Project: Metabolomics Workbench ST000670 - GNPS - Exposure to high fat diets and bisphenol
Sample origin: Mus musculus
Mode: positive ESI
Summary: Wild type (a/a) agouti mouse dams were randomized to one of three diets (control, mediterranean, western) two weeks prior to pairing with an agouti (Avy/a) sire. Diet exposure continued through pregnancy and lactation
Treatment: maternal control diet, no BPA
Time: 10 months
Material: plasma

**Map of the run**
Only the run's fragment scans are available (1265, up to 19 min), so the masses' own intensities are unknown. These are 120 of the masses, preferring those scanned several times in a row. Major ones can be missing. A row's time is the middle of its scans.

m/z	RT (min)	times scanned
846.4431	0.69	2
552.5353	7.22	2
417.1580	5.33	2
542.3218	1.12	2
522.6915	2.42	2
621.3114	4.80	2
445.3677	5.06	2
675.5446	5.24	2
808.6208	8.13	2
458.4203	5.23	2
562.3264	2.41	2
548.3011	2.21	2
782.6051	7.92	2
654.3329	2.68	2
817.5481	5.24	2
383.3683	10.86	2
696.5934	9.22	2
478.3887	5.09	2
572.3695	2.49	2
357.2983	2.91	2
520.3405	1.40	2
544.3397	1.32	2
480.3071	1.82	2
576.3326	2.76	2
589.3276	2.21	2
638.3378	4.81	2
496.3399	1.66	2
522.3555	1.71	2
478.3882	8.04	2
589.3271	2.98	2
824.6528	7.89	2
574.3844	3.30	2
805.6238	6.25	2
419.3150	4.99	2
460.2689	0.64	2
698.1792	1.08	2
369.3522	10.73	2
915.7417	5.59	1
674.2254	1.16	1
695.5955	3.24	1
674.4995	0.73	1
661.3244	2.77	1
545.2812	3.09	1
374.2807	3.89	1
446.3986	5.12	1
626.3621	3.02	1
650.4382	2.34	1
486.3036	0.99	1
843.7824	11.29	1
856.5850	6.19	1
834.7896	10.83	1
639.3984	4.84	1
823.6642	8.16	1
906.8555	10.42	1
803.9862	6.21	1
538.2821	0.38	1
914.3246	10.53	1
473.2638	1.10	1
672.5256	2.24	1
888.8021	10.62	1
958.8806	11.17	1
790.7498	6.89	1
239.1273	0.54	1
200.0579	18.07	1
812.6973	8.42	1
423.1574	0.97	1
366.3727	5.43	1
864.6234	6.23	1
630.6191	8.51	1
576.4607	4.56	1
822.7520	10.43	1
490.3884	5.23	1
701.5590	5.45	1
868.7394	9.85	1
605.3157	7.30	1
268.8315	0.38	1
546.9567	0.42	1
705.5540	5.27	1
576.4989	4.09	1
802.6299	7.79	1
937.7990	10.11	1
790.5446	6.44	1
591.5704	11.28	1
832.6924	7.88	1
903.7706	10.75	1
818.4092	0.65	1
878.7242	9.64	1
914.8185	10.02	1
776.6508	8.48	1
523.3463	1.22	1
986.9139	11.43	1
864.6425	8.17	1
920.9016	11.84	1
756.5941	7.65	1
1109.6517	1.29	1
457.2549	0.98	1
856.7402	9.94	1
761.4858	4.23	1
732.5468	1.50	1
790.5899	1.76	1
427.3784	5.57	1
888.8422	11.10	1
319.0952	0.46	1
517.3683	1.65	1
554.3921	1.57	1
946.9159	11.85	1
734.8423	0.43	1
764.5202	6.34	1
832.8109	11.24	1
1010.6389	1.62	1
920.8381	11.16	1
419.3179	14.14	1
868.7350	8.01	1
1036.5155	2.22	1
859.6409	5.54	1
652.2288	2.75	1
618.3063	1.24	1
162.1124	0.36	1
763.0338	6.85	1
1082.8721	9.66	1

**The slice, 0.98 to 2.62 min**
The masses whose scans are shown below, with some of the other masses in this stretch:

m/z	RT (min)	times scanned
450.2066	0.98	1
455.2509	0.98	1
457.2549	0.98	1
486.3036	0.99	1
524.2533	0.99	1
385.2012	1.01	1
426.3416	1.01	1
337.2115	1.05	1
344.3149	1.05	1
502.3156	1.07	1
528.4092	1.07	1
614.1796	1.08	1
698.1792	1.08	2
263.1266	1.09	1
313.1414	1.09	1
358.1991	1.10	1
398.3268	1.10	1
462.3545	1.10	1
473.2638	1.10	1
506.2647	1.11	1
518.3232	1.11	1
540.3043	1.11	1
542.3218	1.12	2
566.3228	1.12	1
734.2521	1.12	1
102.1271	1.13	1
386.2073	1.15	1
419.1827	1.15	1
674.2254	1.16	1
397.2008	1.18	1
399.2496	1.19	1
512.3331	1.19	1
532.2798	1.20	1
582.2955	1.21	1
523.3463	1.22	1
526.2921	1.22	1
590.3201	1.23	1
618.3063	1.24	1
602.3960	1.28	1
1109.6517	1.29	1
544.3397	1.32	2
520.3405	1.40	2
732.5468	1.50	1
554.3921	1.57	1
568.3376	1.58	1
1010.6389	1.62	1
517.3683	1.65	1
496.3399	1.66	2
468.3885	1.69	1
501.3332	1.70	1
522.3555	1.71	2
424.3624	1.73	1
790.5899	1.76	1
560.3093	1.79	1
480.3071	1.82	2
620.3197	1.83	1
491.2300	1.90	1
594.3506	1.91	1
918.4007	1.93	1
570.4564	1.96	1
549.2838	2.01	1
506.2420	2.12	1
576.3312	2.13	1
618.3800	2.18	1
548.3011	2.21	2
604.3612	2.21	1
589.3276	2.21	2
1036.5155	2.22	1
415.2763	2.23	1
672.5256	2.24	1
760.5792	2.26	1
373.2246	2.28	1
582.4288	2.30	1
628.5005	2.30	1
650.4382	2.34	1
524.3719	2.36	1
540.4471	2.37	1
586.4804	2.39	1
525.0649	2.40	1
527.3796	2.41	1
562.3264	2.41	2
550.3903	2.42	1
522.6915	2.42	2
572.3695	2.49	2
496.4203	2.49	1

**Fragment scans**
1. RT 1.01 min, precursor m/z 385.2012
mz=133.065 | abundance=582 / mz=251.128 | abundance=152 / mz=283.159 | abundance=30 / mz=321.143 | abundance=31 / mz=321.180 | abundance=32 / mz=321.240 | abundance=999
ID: Composition C23H29O5+; not identified further. This scan alone may not settle the call. Much of the strong signal is not assigned to this ion.

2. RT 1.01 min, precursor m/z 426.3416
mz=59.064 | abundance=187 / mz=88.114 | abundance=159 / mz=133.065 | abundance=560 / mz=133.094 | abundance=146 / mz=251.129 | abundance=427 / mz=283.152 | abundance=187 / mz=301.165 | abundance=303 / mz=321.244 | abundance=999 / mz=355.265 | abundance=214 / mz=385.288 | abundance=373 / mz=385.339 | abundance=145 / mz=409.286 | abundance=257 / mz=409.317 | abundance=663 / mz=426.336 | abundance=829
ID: Losses from the precursor: NH3 to 409.317.

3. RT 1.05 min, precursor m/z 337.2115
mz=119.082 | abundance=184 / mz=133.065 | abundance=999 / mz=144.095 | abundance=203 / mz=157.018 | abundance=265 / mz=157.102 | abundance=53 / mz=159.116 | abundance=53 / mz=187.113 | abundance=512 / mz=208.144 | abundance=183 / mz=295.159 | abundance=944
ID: Fragments with one fitting formula: 159.116 C12H15+, 157.102 C12H13+.

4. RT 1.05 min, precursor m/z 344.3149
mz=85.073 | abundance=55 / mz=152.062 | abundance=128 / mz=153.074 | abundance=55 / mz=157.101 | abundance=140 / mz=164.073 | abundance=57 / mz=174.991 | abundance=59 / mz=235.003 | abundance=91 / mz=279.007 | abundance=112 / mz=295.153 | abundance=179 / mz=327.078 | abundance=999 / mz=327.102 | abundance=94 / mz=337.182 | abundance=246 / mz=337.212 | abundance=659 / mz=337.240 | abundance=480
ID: Best ion formula, uncertain: C20H42NO3+. This scan alone may not settle the call. Much of the strong signal is not assigned to this ion.

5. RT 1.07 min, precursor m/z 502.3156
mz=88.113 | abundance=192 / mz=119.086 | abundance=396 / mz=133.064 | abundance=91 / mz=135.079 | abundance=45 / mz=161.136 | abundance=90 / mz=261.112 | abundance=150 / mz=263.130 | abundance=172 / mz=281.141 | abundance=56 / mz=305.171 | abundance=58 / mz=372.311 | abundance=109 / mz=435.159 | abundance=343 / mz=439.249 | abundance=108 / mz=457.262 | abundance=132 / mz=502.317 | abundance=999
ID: Fragments with one fitting formula: 119.086 C9H11+, 88.113 C5H14N+.

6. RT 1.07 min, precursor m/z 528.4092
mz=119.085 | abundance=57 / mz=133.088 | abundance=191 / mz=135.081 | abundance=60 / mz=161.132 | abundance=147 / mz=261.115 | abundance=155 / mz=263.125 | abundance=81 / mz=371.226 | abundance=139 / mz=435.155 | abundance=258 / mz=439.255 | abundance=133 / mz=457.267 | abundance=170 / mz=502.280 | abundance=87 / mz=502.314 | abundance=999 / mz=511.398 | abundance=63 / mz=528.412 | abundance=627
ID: Best ion formula, uncertain: C26H58NO9+. This scan alone may not settle the call. Much of the strong signal is not assigned to this ion.

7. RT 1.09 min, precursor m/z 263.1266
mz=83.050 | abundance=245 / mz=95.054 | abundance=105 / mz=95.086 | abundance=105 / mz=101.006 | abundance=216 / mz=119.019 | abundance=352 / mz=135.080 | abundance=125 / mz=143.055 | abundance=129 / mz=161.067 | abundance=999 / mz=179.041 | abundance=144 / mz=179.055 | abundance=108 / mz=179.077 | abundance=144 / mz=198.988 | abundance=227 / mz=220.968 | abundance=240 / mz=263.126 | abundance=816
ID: Fragments with one fitting formula: 95.086 C7H11+, 83.050 C5H7O+.

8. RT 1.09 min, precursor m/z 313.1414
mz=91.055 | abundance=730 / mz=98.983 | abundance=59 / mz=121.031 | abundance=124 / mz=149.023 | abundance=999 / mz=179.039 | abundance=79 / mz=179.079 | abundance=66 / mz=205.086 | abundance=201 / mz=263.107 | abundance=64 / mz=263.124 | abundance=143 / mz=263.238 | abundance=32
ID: Likely Benzyl butyl phthalate, CCCCOC(=O)c1ccccc1C(=O)OCc1ccccc1 or a close isomer (C19H20O4, [M+H]+). Class: Benzene and substituted derivatives.
Fragment ions:
- 91.055: C7H7+
- 149.023: C8H5O3+
- 205.086: C12H13O3+
- 263.107: C18H15O2+
Structure candidates for C19H20O4 [M+H]+, most likely first:
- Benzyl butyl phthalate, CCCCOC(=O)c1ccccc1C(=O)OCc1ccccc1: 0.44
- not listed: 0.56

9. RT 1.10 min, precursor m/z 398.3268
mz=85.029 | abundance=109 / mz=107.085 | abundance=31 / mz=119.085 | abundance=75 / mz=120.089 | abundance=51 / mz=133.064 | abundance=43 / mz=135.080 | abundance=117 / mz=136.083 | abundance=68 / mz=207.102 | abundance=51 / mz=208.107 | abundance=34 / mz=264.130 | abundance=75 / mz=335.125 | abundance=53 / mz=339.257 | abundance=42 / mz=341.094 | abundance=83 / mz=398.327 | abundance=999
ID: Fragments with one fitting formula: 119.085 C9H11+, 85.029 C4H5O2+.

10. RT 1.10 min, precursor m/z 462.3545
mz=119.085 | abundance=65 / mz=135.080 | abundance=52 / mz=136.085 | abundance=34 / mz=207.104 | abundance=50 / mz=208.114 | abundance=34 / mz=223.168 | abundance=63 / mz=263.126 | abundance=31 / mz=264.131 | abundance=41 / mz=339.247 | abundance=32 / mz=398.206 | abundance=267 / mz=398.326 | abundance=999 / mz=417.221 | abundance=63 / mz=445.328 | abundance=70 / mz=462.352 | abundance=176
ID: Fragments with one fitting formula: 119.085 C9H11+. Formula candidates: C23H48N3O6+ 0.14.

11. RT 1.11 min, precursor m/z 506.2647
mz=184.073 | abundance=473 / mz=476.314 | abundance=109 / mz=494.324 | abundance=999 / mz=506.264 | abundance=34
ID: Best ion formula, uncertain: C22H46KNO7P+. Another ion of the same compound would help confirm this. Much of the strong signal is not assigned to this ion.

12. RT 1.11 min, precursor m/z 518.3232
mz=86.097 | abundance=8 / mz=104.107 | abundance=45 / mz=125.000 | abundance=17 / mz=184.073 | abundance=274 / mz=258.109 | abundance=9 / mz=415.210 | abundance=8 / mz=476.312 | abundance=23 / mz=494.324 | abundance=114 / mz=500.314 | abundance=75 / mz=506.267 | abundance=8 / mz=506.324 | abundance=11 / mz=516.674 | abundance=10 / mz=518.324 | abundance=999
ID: [M+H]+ of LPC 18:3, C26H48NO7P (rule-based lipid annotation).
Fragment ions:
- 104.107: C5H14NO+
- 125.000: C2H6O4P+
- 184.073: C5H15NO4P+
- 476.312: C24H47NO6P+
- 500.314: C26H47NO6P+
- 518.324: C26H49NO7P+ precursor

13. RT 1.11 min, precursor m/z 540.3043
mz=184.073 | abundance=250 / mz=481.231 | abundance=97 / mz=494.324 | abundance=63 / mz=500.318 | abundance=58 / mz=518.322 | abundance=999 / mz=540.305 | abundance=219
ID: Elutes with scan 12, and the two masses fit one molecule, C26H48NO7P, as [M+H]+ there and [M+Na]+ here. That would make the ion C26H48NNaO7P+.

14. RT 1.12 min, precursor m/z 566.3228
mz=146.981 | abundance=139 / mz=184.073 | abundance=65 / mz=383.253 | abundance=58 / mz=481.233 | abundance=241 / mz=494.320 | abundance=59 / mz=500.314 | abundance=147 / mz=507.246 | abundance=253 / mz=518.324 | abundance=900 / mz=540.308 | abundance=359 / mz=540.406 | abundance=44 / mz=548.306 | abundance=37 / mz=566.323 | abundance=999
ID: Likely formula C28H50NO7P ([M+Na]+, ion C28H50NNaO7P+). Class: Glycerophospholipids.
Fragment ions:
- 146.981: C2H5NaO4P+
- 481.233: C23H39NaO7P+
- 507.246: C25H41NaO7P+
- 566.323: C28H50NNaO7P+ precursor

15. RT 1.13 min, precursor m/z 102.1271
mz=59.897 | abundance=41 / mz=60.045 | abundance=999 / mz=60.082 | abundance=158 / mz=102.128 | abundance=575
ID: Best ion formula, uncertain: C6H16N+. Much of the strong signal is not assigned to this ion.

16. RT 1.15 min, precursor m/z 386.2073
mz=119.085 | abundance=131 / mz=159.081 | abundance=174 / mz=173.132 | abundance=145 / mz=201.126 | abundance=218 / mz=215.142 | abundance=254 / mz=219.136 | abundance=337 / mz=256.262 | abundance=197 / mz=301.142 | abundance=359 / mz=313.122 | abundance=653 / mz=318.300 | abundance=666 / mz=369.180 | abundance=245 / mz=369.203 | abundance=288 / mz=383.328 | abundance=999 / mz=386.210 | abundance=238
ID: Best ion formula, uncertain: C21H28N3O4+. This scan alone may not settle the call.

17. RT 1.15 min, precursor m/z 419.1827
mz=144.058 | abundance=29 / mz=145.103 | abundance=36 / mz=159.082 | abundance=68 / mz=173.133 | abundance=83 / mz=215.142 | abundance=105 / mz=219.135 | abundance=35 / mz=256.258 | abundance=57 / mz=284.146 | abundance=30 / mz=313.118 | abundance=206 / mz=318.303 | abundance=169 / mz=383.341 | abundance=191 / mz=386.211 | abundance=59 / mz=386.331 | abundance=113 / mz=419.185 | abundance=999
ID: Fragments with one fitting formula: 173.133 C13H17+.

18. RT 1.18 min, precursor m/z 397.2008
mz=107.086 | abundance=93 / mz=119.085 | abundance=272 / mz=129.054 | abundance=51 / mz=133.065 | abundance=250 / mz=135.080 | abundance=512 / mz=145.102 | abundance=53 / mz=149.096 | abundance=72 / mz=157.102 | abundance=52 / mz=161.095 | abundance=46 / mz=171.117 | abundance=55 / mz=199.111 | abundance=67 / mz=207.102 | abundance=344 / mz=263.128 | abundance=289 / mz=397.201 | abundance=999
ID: Best ion formula, uncertain: C24H29O5+.
Fragment ions:
- 107.086: C8H11+
- 119.085: C9H11+
- 129.054: C6H9O3+
- 133.065: C9H9O+
- 135.080: C9H11O+
- 145.102: C11H13+
- 149.096: C10H13O+
- 157.102: C12H13+
- 161.095: C11H13O+
- 171.117: C13H15+
- 199.111: C14H15O+
- 207.102: C12H15O3+
- 263.128: C15H19O4+
- 397.201: C24H29O5+ precursor
Structure candidates for C24H30O6 [M+H-H2O]+, most likely first:
- Dimethyldibenzylidene sorbitol, Cc1ccc(C2OC3COC(c4ccc(C)c(C)c4)OC3C(C(O)CO)O2)cc1C: 0.10
- Cc1cc(C)cc(C2OC3COC(c4cc(C)cc(C)c4)OC3C(C(O)CO)O2)c1: 0.03
- not listed: 0.87

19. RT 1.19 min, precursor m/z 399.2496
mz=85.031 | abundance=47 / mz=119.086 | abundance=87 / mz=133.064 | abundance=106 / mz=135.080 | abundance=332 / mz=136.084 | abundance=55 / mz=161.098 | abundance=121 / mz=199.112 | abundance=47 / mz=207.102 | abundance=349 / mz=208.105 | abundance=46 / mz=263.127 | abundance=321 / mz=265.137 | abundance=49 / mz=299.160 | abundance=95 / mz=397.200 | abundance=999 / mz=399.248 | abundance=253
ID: Best ion formula, uncertain: C18H40O7P+. This scan alone may not settle the call.

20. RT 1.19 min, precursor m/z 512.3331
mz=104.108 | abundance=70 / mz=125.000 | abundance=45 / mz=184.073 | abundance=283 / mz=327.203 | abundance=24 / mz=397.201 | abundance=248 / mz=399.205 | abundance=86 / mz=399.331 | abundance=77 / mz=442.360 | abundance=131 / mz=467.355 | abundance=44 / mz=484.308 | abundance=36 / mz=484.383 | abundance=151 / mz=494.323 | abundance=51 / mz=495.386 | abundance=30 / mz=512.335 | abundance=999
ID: Tentatively the lipid LPC 16:0;O (C24H50NO8P, [M+H]+). This scan alone may not settle the call.
Fragment ions:
- 104.108: C5H14NO+
- 125.000: C2H6O4P+
- 184.073: C5H15NO4P+
- 397.201: C17H34O8P+
- 494.323: C24H49NO7P+
- 512.335: C24H51NO8P+ precursor

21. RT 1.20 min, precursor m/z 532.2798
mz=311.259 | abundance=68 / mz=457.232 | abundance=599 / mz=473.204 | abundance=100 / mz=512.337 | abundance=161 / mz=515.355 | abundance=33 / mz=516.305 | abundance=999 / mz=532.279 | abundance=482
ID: Best ion formula, uncertain: C24H48KNO7P+.

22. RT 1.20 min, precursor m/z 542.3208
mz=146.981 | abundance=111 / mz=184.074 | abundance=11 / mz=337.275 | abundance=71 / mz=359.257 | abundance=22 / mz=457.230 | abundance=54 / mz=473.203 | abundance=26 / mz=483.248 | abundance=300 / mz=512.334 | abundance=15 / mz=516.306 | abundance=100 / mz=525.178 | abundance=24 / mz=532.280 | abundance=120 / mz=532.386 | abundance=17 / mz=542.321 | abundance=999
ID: Likely formula C26H50NO7P ([M+Na]+, ion C26H50NNaO7P+). Class: Glycerophospholipids.
Fragment ions:
- 146.981: C2H5NaO4P+
- 337.275: C21H37O3+
- 457.230: C21H39NaO7P+
- 483.248: C23H41NaO7P+
- 542.321: C26H50NNaO7P+ precursor

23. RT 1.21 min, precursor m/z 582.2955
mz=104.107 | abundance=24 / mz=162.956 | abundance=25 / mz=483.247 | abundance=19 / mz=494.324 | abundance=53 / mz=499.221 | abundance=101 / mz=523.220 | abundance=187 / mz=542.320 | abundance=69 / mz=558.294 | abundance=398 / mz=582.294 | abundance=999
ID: Composition C28H50KNO7P+; not identified further. Another ion of the same compound would help confirm this.

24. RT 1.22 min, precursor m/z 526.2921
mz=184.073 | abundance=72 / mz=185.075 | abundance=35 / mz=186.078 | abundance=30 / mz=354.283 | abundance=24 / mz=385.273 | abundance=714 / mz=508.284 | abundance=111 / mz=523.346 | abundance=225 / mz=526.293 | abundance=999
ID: Composition C27H45NO7P+; not identified further. This scan alone may not settle the call.

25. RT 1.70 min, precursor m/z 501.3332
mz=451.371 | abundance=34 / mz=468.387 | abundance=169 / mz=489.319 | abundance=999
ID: Best ion formula, uncertain: C25H51NaO6P+. Another ion of the same compound would help confirm this. Much of the strong signal is not assigned to this ion.

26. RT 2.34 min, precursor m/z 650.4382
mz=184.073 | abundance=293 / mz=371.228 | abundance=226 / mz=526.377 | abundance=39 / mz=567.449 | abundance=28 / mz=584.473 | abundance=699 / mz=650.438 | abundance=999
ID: Composition C33H65NO9P+; not identified further.

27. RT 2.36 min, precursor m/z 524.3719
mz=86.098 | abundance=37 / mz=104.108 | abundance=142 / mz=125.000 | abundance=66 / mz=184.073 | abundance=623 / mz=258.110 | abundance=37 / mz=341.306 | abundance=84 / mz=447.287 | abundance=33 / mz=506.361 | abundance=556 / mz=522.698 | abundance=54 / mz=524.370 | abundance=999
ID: Level 3: LPC 18:0 | C26H54NO7P | [M+H]+. The spectrum gives chain length, not branching or attachment site.
Fragment ions:
- 104.108: C5H14NO+
- 125.000: C2H6O4P+
- 184.073: C5H15NO4P+
- 258.110: C8H21NO6P+
- 341.306: C21H41O3+
- 447.287: C23H44O6P+
- 506.361: C26H53NO6P+
- 524.370: C26H55NO7P+ precursor

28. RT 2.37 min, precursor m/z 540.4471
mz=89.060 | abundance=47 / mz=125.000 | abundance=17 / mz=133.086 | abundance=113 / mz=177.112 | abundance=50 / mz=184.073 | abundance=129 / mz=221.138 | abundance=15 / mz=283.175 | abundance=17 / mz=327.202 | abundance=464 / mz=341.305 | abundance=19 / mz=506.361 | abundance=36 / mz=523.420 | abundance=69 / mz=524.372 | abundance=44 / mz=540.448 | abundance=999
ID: Likely formula C28H58O8 ([M+NH4]+, ion C28H62NO8+).
Fragment ions:
- 327.202: C14H31O8+
- 523.420: C28H59O8+
- 540.448: C28H62NO8+ precursor
Structure candidates for C28H58O8 [M+NH4]+, most likely first:
- CCCCCCCCCCCCCCOCCOCCOCCOCCOCCOCCOCCO: 0.41
- CCCCCCCCCCCCC(C)OCCOCCOCCOCCOCCOCCOCCO (in silico): 0.06
- not listed: 0.53

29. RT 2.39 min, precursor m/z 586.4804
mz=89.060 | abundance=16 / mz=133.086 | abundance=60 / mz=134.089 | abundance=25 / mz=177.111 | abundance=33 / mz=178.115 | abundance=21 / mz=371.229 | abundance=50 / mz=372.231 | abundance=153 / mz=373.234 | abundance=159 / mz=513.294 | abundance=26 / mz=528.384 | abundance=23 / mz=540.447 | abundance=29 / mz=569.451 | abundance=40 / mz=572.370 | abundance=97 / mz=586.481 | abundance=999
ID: Losses from the precursor: NH3 to 569.451. Fragments with one fitting formula: 89.060 C4H9O2+.

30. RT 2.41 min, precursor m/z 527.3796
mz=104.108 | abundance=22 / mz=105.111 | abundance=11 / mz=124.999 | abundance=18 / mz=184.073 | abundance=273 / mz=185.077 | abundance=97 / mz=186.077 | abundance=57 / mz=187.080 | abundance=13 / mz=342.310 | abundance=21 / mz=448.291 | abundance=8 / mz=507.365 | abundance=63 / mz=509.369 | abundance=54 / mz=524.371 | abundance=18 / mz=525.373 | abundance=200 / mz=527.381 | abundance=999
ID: Losses from the precursor: H2O to 509.369. Fragments with one fitting formula: 104.108 C5H14NO+.

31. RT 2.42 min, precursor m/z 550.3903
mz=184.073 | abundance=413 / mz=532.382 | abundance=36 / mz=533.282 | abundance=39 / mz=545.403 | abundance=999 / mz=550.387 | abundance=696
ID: Best ion formula, uncertain: C28H57NO7P+.

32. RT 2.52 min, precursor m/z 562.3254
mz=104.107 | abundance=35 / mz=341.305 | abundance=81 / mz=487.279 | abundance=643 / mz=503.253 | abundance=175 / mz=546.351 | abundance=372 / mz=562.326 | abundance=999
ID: Appears at about the same time as scan 27, and the two masses fit one molecule, C26H54NO7P, as [M+H]+ there and [M+K]+ here. So this ion is probably C26H54KNO7P+.

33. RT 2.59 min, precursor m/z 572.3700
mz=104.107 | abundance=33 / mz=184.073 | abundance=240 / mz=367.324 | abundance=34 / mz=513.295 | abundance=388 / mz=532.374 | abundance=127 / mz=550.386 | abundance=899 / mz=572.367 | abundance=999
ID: Composition C28H56NNaO7P+; not identified further.

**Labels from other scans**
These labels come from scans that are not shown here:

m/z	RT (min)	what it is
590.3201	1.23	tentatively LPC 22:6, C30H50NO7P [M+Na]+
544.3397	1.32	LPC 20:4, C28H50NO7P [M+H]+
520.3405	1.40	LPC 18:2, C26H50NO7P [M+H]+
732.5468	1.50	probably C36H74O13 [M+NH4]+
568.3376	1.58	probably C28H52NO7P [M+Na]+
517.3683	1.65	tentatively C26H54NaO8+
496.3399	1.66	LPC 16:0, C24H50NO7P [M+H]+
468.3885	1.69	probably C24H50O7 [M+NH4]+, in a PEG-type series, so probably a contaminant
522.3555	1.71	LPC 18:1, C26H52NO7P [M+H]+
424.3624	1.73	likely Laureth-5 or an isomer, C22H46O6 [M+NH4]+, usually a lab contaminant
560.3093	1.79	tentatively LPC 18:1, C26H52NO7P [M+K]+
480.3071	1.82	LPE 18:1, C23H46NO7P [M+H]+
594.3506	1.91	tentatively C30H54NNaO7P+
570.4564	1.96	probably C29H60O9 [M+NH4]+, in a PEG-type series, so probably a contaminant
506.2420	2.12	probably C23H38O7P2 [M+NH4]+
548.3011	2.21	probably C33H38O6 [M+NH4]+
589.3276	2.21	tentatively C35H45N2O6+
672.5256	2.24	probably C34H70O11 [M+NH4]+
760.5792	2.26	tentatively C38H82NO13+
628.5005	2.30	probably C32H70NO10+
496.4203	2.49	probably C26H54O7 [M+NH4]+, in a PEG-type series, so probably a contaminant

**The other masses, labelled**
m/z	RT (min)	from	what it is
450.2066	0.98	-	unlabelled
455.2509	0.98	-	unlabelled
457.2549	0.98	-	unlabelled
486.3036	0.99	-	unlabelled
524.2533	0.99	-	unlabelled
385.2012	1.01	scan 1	probably C23H29O5+ (the spectrum may be mixed)
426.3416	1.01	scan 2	unlabelled
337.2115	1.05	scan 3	unlabelled
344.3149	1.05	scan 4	tentatively C20H42NO3+ (the spectrum may be mixed)
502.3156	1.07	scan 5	unlabelled
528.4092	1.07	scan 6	tentatively C26H58NO9+ (the spectrum may be mixed)
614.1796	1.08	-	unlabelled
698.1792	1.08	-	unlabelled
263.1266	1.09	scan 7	unlabelled
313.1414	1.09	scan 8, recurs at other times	likely Benzyl butyl phthalate or an isomer, C19H20O4 [M+H]+, usually a lab contaminant (perhaps background, or a peak's tail)
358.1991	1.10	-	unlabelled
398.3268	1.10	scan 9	unlabelled
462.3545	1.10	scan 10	unlabelled
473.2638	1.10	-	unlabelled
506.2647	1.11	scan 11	tentatively C22H46KNO7P+ (the spectrum may be mixed)
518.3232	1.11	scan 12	LPC 18:3, C26H48NO7P [M+H]+
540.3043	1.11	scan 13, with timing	probably [M+Na]+ of the molecule that gives 518.3232 (LPC 18:3)
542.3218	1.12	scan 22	probably C26H50NO7P [M+Na]+
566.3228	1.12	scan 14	probably C28H50NO7P [M+Na]+
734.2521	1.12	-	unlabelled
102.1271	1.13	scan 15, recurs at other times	tentatively C6H16N+ (the spectrum may be mixed) (perhaps background, or a peak's tail)
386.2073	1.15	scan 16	tentatively C21H28N3O4+
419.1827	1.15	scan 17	unlabelled
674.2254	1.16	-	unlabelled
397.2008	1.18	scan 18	tentatively C24H29O5+
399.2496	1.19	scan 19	tentatively C18H40O7P+
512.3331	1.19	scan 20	tentatively LPC 16:0;O, C24H50NO8P [M+H]+
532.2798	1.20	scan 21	tentatively C24H48KNO7P+
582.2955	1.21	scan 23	probably C28H50KNO7P+
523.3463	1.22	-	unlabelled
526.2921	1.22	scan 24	probably C27H45NO7P+
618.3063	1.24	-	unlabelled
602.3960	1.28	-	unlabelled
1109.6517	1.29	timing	probably [2M+Na]+ of the molecule that gives 544.3397 (LPC 20:4)
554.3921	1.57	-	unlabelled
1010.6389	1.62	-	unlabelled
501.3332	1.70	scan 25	tentatively C25H51NaO6P+ (the spectrum may be mixed)
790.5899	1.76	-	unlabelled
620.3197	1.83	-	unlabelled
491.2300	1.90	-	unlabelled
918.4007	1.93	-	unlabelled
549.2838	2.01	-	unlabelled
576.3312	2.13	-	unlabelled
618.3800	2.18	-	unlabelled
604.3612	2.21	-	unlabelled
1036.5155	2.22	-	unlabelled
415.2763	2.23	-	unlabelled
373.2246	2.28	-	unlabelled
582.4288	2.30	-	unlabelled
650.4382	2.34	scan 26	probably C33H65NO9P+
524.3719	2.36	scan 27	LPC 18:0, C26H54NO7P [M+H]+
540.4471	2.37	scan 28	probably C28H58O8 [M+NH4]+, in a PEG-type series, so probably a contaminant
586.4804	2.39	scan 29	unlabelled
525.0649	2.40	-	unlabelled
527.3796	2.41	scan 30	unlabelled
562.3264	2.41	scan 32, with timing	probably [M+K]+ of the molecule that gives 524.3719 (LPC 18:0)
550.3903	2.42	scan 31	tentatively C28H57NO7P+
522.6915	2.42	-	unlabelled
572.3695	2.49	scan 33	probably C28H56NNaO7P+

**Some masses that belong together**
- At 1.11 min, 2 masses probably come from one molecule, LPC 18:3 (C26H48NO7P): 518.3232 [M+H]+ and 540.3043 [M+Na]+.
- At 1.32 min, 2 masses probably come from one molecule, LPC 20:4 (C28H50NO7P): 544.3397 [M+H]+ and 1109.6517 [2M+Na]+.
- At 2.36 min, 2 masses probably come from one molecule, LPC 18:0 (C26H54NO7P): 524.3719 [M+H]+ and 562.3264 [M+K]+.